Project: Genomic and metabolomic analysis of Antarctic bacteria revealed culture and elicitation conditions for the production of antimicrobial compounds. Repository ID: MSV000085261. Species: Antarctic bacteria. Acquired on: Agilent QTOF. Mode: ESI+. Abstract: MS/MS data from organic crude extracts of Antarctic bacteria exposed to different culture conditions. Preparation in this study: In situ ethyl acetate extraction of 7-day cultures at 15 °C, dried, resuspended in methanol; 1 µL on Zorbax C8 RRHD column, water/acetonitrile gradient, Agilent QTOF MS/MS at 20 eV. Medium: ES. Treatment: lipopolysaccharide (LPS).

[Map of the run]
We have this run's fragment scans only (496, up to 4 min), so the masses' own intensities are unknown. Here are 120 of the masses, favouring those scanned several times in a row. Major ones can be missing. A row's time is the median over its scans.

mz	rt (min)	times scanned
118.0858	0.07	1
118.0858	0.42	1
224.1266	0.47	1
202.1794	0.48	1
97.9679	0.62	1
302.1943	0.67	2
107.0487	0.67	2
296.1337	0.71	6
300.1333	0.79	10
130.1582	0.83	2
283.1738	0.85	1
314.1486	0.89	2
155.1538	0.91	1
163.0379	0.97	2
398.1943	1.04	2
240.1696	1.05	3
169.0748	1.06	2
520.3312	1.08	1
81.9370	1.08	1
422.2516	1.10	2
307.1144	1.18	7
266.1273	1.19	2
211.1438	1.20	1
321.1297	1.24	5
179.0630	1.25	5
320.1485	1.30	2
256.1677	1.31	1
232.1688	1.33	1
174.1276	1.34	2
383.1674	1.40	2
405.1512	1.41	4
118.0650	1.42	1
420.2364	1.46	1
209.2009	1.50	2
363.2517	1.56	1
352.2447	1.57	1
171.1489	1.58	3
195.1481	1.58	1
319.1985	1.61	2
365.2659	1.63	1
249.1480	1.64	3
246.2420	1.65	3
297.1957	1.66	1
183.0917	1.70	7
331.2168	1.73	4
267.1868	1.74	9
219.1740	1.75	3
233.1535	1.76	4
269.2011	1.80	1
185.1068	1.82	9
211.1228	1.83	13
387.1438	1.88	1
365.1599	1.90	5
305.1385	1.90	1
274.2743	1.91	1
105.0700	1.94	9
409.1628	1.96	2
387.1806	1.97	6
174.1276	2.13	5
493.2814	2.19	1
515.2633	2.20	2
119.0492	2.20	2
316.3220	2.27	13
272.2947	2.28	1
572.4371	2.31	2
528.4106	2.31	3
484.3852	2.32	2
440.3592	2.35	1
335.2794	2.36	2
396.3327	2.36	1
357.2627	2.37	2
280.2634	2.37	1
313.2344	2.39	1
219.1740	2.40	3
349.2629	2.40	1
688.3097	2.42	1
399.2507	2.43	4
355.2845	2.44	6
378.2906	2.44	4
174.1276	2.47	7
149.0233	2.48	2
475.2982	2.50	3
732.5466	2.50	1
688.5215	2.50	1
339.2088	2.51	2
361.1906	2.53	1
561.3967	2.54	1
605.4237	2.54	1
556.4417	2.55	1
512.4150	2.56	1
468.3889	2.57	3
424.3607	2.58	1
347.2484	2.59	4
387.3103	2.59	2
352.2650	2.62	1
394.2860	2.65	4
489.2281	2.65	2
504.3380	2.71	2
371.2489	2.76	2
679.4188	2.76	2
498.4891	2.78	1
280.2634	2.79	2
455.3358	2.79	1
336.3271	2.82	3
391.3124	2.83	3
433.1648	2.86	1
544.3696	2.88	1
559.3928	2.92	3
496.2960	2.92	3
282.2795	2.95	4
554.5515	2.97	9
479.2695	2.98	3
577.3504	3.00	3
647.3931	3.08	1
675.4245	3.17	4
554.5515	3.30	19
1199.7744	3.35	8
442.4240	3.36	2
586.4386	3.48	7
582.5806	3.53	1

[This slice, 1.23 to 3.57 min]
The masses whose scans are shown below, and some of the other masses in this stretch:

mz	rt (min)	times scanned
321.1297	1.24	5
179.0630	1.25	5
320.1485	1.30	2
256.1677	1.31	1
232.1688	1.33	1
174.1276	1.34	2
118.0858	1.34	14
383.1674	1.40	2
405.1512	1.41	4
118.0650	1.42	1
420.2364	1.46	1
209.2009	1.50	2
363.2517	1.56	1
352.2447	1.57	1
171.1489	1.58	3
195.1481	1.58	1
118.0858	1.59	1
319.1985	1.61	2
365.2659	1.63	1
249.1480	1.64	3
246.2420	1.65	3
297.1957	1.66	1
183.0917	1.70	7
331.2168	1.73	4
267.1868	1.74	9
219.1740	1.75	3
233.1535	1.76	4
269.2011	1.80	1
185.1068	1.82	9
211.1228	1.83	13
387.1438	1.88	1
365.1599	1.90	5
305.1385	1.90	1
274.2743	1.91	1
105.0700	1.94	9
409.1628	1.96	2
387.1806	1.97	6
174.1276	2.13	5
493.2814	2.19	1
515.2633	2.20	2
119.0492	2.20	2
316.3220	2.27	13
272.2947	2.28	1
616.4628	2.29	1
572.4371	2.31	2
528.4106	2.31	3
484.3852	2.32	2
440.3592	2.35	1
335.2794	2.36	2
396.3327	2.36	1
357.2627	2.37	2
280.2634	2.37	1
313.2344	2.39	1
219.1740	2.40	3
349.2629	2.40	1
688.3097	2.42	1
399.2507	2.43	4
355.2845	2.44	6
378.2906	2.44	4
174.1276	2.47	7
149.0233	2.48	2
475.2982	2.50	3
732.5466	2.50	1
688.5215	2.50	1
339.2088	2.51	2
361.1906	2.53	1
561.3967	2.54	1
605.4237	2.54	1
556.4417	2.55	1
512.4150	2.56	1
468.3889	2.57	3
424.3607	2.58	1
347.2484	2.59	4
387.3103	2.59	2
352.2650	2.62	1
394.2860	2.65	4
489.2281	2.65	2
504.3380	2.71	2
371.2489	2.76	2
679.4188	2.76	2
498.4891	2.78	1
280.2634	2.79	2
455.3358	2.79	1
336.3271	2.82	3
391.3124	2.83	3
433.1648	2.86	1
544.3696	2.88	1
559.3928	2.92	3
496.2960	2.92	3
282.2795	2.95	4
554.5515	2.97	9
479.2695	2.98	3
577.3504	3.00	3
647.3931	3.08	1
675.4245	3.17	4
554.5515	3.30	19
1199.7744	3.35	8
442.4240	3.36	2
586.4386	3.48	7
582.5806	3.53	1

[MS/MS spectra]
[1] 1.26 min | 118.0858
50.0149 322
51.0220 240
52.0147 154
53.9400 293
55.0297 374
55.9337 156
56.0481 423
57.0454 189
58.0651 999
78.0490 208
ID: Precursor loses C2H4O2 to 58.0651. Fragment formulas: 58.0651 C3H8N+, 56.0481 C3H6N+, 51.0220 C4H3+. Best ion formula, uncertain: C5H12NO2+. Estimated probability 0.90.

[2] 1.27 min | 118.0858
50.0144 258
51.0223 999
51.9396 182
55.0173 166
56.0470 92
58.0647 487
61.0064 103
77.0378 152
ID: Assigned product ions: 58.0647 C3H8N+, 55.0173 C3H3O+, 51.0223 C4H3+. Composition C5H12NO2+; not identified further. Estimated probability 0.96.

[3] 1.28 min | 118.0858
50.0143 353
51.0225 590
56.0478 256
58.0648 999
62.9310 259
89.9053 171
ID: Assigned product ions: 58.0648 C3H8N+, 56.0478 C3H6N+, 51.0225 C4H3+. Composition C5H12NO2+; not identified further. Estimated probability 0.96.

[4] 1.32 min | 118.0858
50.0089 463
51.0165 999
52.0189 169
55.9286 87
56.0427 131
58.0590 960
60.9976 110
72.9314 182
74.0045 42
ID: Composition C5H12NO2+; not identified further. A better scan would help confirm this. Much of the strong signal is not assigned to this ion.

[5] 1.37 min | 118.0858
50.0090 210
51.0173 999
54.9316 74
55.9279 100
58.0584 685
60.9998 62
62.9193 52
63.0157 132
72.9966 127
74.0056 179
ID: Composition C5H12NO2+; not identified further. A better scan would help confirm this. Much of the strong signal is not assigned to this ion.

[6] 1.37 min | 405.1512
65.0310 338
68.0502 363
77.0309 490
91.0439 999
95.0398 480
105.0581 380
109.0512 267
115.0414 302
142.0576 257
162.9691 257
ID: Low-mass fragments fit 68.0502 C4H6N+.

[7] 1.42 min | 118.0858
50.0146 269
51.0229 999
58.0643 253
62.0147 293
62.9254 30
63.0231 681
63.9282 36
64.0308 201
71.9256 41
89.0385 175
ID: Precursor loses C2H4O2 to 58.0643. Fragments: 58.0643 C3H8N+, 51.0229 C4H3+. Best ion formula, uncertain: C5H12NO2+. Estimated probability 0.67.

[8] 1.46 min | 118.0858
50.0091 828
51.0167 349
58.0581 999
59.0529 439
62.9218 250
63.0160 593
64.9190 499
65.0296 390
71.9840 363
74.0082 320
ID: Composition C5H12NO2+; not identified further. Much of the strong signal is not assigned to this ion.

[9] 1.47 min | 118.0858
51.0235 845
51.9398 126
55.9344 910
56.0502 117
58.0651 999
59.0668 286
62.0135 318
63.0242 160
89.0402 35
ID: Precursor loses C2H4O2 to 58.0651. Fragments: 58.0651 C3H8N+, 56.0502 C3H6N+, 51.0235 C4H3+. Best ion formula, uncertain: C5H12NO2+. Estimated probability 0.64.

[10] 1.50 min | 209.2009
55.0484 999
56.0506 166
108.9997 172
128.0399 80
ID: Best ion formula, uncertain: C13H25N2+. A better scan would help confirm this. Much of the strong signal is not assigned to this ion.

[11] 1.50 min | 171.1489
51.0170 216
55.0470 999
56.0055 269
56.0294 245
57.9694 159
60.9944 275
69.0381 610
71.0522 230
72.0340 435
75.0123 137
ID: Composition C9H19N2O+; not identified further. A better scan would help confirm this. Much of the strong signal is not assigned to this ion.

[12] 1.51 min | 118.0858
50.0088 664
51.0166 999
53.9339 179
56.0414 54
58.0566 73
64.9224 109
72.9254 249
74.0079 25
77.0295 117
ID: Composition C5H12NO2+; not identified further. A better scan would help confirm this. Much of the strong signal is not assigned to this ion.

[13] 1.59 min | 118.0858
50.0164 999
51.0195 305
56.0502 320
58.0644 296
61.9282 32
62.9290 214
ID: Precursor loses C2H4O2 to 58.0644. Assigned ions: 58.0644 C3H8N+, 56.0502 C3H6N+. Best ion formula, uncertain: C5H12NO2+. Estimated probability 0.67.

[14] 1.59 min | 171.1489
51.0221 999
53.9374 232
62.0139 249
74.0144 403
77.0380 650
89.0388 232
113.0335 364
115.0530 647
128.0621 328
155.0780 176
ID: Best ion formula, uncertain: C9H19N2O+. A better scan would help confirm this.

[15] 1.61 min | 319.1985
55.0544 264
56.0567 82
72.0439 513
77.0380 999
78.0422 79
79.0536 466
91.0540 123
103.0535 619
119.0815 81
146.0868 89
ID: Low-mass fragments fit 72.0439 C3H6NO+, 55.0544 C4H7+. Candidate ion formulas, none certain: C18H27N2O3+ 0.15.

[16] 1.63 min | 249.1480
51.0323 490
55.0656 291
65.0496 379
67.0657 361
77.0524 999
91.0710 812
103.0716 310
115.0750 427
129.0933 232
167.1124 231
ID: Composition C15H21O3+; not identified further. A better scan would help confirm this. Much of the strong signal is not assigned to this ion.

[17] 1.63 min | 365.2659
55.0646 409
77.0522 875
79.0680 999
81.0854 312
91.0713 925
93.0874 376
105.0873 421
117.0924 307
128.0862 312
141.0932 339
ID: Composition C22H37O4+; not identified further. A better scan would help confirm this. Much of the strong signal is not assigned to this ion.

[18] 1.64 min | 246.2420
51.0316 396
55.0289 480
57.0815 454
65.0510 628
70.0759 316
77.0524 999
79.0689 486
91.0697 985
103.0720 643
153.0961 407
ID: Best ion formula, uncertain: C14H32NO2+. A better scan would help confirm this. Much of the strong signal is not assigned to this ion.

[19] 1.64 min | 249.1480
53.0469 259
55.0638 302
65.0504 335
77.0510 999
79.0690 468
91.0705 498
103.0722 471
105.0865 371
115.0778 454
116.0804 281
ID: Composition C15H21O3+; not identified further. A better scan would help confirm this. Much of the strong signal is not assigned to this ion.

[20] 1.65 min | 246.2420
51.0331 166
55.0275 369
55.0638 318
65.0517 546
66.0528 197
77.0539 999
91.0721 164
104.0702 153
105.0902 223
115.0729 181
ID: Fragments: 105.0902 C5H13O2+, 104.0702 C4H10NO2+. Best ion formula, uncertain: C14H32NO2+. Much of the strong signal is not assigned to this ion.

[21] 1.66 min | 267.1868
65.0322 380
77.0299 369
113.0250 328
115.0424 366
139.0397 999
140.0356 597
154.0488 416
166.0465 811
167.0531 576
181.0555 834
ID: Best ion formula, uncertain: C18H23N2+. A better scan would help confirm this. Much of the strong signal is not assigned to this ion.

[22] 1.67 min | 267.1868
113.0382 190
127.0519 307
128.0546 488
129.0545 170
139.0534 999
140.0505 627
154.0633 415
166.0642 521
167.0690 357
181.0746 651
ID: Reads as calcium adduct ion (CaC14H29NO+). Estimated probability 0.55.

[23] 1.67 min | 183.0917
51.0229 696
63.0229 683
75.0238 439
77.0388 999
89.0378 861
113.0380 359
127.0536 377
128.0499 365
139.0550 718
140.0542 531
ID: Peaks explained: 89.0378 C7H5+, 77.0388 C6H5+. Ion C12H11N2+, likely [M+H]+ of C12H10N2; structure open. Estimated probability 0.98.
Ranked candidates for C12H10N2 [M+H]+:
- 5,10-dihydrophenazine, c1ccc2c(c1)Nc1ccccc1N2 (0.07)
- 9H-carbazol-3-amine, Nc1ccc2[nH]c3ccccc3c2c1 (0.05)
- something else (0.88)

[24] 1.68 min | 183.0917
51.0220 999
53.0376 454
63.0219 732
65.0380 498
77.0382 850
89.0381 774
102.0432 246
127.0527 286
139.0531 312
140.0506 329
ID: Assigned ions: 89.0381 C7H5+, 77.0382 C6H5+, 51.0220 C4H3+. Ion C12H11N2+, likely [M+H]+ of C12H10N2; structure open. Estimated probability 0.96.
Ranked candidates for C12H10N2 [M+H]+:
- 5,10-dihydrophenazine, c1ccc2c(c1)Nc1ccccc1N2 (0.07)
- 9H-carbazol-3-amine, Nc1ccc2[nH]c3ccccc3c2c1 (0.05)
- something else (0.88)

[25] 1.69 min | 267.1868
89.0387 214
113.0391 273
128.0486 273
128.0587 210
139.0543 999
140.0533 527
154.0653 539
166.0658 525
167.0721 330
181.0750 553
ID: Reads as calcium adduct ion (CaC14H29NO+). Estimated probability 0.55.

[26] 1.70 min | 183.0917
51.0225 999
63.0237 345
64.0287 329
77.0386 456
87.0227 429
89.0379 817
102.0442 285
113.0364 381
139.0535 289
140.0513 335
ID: Fragments: 89.0379 C7H5+, 77.0386 C6H5+, 63.0237 C5H3+, 51.0225 C4H3+. Ion C12H11N2+, likely [M+H]+ of C12H10N2; structure open. Estimated probability 0.96.
Ranked candidates for C12H10N2 [M+H]+:
- 5,10-dihydrophenazine, c1ccc2c(c1)Nc1ccccc1N2 (0.07)
- 9H-carbazol-3-amine, Nc1ccc2[nH]c3ccccc3c2c1 (0.05)
- something else (0.88)

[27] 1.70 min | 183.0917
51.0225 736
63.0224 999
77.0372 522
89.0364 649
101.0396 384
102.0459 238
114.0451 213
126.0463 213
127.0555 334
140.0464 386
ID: Assigned product ions: 63.0224 C5H3+, 51.0225 C4H3+. Ion C12H11N2+, likely [M+H]+ of C12H10N2; structure open. Estimated probability 0.95.
Ranked candidates for C12H10N2 [M+H]+:
- 5,10-dihydrophenazine, c1ccc2c(c1)Nc1ccccc1N2 (0.07)
- 9H-carbazol-3-amine, Nc1ccc2[nH]c3ccccc3c2c1 (0.05)
- something else (0.88)

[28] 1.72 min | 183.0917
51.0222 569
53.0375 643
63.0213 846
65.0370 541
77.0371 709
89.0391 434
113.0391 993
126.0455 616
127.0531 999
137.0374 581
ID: Assigned ions: 127.0531 C10H7+, 113.0391 C9H5+, 77.0371 C6H5+, 63.0213 C5H3+, 53.0375 C4H5+, 51.0222 C4H3+. Ion C12H11N2+, likely [M+H]+ of C12H10N2; structure open. Estimated probability 0.95.
Ranked candidates for C12H10N2 [M+H]+:
- 5,10-dihydrophenazine, c1ccc2c(c1)Nc1ccccc1N2 (0.07)
- 9H-carbazol-3-amine, Nc1ccc2[nH]c3ccccc3c2c1 (0.05)
- something else (0.88)

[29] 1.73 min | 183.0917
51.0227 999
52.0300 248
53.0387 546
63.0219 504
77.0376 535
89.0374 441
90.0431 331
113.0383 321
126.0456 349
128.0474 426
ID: Assigned product ions: 53.0387 C4H5+, 51.0227 C4H3+. Ion C12H11N2+, likely [M+H]+ of C12H10N2; structure open. Estimated probability 0.96.
Ranked candidates for C12H10N2 [M+H]+:
- 5,10-dihydrophenazine, c1ccc2c(c1)Nc1ccccc1N2 (0.07)
- 9H-carbazol-3-amine, Nc1ccc2[nH]c3ccccc3c2c1 (0.05)
- something else (0.88)

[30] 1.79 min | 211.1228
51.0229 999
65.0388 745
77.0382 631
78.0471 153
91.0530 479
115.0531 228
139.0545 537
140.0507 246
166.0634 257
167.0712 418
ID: Assigned product ions: 77.0382 C6H5+, 65.0388 C5H5+, 51.0229 C4H3+. Ion C14H15N2+, likely [M+H]+ of C14H14N2; structure open. Estimated probability 0.87.
Ranked candidates for C14H14N2 [M+H]+:
- N,N-diphenylaziridin-1-amine, c1ccc(N(c2ccccc2)N2CC2)cc1 (0.07)
- 2-ethenyl-1,1-diphenylhydrazine, C=CNN(c1ccccc1)c1ccccc1 (0.05)
- something else (0.88)

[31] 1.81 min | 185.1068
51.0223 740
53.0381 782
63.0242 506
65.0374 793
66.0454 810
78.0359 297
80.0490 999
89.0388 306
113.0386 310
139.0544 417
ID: Assigned ions: 80.0490 C5H6N+, 65.0374 C5H5+, 53.0381 C4H5+. Ion C12H13N2+, likely [M+H]+ of C12H12N2; structure open. Estimated probability 0.98.

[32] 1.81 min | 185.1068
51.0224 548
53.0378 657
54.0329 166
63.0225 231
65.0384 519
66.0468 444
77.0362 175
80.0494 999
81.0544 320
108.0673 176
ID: Fragments: 80.0494 C5H6N+, 65.0384 C5H5+, 53.0378 C4H5+, 51.0224 C4H3+. Ion C12H13N2+, likely [M+H]+ of C12H12N2; structure open. Estimated probability 0.98.

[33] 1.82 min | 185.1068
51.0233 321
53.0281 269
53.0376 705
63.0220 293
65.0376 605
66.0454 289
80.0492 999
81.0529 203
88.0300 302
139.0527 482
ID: Peaks explained: 139.0527 C11H7+, 80.0492 C5H6N+, 65.0376 C5H5+, 53.0376 C4H5+. Ion C12H13N2+, likely [M+H]+ of C12H12N2; structure open. Estimated probability 0.97.

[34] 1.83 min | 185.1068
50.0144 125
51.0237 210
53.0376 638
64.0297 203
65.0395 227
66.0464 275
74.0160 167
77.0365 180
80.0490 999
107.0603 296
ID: Fragments: 107.0603 C6H7N2+, 80.0490 C5H6N+, 65.0395 C5H5+, 53.0376 C4H5+. Ion C12H13N2+, likely [M+H]+ of C12H12N2; structure open. Estimated probability 0.96.

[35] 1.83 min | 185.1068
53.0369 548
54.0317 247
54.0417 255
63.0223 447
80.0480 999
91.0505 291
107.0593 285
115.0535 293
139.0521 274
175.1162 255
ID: Assigned ions: 80.0480 C5H6N+, 53.0369 C4H5+. Ion C12H13N2+, likely [M+H]+ of C12H12N2; structure open. Estimated probability 0.95.

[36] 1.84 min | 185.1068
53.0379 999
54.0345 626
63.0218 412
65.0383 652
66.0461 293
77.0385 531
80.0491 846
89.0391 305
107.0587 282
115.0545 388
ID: Fragment formulas: 80.0491 C5H6N+, 77.0385 C6H5+, 65.0383 C5H5+, 63.0218 C5H3+, 54.0345 C3H4N+, 53.0379 C4H5+. Ion C12H13N2+, likely [M+H]+ of C12H12N2; structure open. Estimated probability 0.96.

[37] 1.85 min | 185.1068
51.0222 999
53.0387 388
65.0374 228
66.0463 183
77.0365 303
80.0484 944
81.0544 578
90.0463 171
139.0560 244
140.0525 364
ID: Peaks explained: 80.0484 C5H6N+, 53.0387 C4H5+, 51.0222 C4H3+. Ion C12H13N2+, likely [M+H]+ of C12H12N2; structure open. Estimated probability 0.98.

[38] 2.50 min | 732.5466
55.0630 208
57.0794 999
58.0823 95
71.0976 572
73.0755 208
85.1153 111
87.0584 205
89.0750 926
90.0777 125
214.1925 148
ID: Best ion formula, uncertain: C40H77NO8P+. What was isolated is the M+2 isotope of that ion.

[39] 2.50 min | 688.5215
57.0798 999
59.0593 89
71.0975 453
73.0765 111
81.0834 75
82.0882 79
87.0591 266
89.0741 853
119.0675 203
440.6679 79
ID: Low-mass fragments fit 73.0765 C3H9N2+, 59.0593 C2H7N2+.

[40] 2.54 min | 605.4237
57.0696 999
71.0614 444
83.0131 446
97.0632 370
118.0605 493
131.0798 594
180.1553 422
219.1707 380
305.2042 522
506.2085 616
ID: Composition C30H62NaO10+; not identified further. This ion alone may not settle the call.

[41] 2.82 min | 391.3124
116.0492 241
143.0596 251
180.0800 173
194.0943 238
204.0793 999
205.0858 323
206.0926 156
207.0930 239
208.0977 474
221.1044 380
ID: Fragment formulas: 221.1044 C15H13N2+, 204.0793 C15H10N+, 143.0596 C9H7N2+. Best ion formula, uncertain: C27H39N2+. Estimated probability 0.63.

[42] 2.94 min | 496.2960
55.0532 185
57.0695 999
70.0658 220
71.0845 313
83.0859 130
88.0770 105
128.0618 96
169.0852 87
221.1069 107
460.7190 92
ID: Best ion formula, uncertain: C28H44NNaO3P+. This ion alone may not settle the call. Estimated probability 0.70.

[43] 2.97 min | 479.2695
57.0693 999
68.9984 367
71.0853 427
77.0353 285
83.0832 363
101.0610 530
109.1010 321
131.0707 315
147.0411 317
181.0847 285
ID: Best ion formula, uncertain: C28H41NaO3P+. This ion alone may not settle the call.

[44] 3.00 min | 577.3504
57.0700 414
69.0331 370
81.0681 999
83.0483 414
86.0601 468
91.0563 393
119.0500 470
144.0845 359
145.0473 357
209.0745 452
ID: Low-mass fragments fit 86.0601 C4H8NO+, 57.0700 C4H9+.

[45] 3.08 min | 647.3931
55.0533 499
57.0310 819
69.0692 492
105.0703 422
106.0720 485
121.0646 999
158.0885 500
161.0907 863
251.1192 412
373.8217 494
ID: Low-mass fragments fit 105.0703 C8H9+, 69.0692 C5H9+, 55.0533 C4H7+.

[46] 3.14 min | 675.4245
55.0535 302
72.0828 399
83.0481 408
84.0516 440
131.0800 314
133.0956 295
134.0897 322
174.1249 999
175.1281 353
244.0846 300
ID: Low-mass fragments fit 133.0956 C5H13N2O2+, 131.0800 C5H11N2O2+, 55.0535 C4H7+.

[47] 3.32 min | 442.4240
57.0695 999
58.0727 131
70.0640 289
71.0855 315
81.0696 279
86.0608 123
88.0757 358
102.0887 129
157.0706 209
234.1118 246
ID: Best ion formula, uncertain: C27H56NO3+. This spectrum alone may not be enough to confirm it. Estimated probability 0.50.

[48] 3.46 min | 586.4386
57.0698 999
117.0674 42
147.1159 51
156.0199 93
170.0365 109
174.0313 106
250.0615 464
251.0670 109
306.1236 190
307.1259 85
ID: Assigned product ions: 250.0615 C12H13NO3P+, 57.0698 C4H9+. Best ion formula, uncertain: C36H61NO3P+. Estimated probability 0.54. Class: Benzene and substituted derivatives.

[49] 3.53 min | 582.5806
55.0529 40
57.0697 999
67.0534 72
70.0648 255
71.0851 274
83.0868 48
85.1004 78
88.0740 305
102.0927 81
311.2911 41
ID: Candidate ion formulas, none certain: C37H76NO3+ 0.77. The first would be C37H75NO3 as [M+H]+. If C37H76NO3+: peaks explained: 88.0740 C4H10NO+, 57.0697 C4H9+.

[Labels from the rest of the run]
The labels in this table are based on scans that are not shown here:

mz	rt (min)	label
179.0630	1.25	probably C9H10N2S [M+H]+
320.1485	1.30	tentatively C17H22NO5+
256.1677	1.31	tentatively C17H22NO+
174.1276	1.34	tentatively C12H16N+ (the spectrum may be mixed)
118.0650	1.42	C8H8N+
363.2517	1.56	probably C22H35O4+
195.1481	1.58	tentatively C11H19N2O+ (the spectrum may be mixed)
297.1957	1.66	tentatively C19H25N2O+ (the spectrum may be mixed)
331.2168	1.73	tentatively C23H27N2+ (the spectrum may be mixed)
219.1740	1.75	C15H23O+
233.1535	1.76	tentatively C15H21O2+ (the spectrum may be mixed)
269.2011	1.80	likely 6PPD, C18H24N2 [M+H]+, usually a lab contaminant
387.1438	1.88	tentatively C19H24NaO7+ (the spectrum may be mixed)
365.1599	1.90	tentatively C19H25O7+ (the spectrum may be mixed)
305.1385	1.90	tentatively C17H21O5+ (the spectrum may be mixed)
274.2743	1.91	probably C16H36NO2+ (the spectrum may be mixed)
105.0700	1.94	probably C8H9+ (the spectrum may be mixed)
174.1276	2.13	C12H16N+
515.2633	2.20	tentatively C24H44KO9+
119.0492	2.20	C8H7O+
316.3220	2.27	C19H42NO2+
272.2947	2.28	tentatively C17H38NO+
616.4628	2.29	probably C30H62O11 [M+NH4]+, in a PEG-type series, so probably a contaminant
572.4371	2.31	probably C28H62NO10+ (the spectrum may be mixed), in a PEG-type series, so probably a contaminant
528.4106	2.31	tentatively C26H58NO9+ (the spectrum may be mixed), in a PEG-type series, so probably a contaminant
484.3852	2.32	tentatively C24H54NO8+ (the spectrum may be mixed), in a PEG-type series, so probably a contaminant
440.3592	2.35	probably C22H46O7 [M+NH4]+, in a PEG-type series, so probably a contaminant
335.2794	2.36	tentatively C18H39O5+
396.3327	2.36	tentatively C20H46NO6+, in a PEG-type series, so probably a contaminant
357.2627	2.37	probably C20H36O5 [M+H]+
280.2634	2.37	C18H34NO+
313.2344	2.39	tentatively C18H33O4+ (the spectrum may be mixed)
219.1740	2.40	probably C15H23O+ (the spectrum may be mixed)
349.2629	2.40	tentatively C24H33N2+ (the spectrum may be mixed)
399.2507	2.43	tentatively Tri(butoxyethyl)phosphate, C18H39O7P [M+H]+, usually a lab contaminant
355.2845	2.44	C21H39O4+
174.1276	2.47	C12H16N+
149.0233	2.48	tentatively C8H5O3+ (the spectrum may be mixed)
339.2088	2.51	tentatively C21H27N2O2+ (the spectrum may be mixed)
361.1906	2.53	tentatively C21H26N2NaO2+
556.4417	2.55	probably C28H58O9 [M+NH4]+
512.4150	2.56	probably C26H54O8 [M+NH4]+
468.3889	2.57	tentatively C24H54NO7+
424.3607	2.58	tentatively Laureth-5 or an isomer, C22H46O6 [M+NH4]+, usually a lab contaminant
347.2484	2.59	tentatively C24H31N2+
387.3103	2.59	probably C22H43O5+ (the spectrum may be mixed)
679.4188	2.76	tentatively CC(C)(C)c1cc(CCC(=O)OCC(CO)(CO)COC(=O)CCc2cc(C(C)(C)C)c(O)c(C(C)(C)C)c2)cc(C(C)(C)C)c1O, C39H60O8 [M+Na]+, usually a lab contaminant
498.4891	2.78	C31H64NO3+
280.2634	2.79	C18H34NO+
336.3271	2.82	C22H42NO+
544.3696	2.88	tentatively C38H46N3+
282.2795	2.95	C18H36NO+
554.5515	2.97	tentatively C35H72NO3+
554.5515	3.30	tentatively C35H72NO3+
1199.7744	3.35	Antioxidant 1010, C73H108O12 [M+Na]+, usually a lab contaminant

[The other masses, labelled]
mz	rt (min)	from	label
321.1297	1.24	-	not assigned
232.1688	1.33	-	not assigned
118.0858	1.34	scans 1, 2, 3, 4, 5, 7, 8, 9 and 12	tentatively C5H12NO2+
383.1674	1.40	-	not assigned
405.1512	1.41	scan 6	not assigned
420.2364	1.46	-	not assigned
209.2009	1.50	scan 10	tentatively C13H25N2+ (the spectrum may be mixed)
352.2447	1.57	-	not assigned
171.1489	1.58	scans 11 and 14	probably C9H19N2O+ (the spectrum may be mixed)
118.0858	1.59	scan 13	tentatively C5H12NO2+
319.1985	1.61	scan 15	not assigned
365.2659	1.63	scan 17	probably C22H37O4+ (the spectrum may be mixed)
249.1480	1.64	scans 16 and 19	probably C15H21O3+ (the spectrum may be mixed)
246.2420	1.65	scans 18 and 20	tentatively C14H32NO2+ (the spectrum may be mixed)
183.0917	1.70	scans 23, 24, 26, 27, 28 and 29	probably C12H10N2 [M+H]+
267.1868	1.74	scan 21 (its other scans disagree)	tentatively C18H23N2+ (the spectrum may be mixed)
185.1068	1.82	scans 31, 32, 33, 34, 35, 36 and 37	probably C12H12N2 [M+H]+
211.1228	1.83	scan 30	probably C14H14N2 [M+H]+
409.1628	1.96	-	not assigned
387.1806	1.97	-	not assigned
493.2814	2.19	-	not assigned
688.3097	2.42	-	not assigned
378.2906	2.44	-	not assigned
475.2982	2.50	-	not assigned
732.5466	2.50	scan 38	perhaps an isotope peak of C40H77NO8P+
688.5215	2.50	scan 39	not assigned
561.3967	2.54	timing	probably [M+Na]+ of the molecule that gives 556.4417 (C28H58O9)
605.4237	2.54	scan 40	probably C30H62NaO10+
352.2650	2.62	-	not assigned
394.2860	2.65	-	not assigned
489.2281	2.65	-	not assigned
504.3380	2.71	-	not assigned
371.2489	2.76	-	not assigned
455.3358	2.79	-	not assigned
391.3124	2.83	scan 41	tentatively C27H39N2+
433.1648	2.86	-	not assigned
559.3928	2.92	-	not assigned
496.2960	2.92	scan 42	tentatively C28H44NNaO3P+
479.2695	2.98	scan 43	tentatively C28H41NaO3P+
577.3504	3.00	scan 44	not assigned
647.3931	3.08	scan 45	not assigned
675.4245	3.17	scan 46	not assigned
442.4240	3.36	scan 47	tentatively C27H56NO3+
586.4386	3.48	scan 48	tentatively C36H61NO3P+
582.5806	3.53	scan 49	not assigned

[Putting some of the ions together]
- At 2.55 min, 2 masses probably come from one molecule, C28H58O9: 556.4417 [M+NH4]+ and 561.3967 [M+Na]+.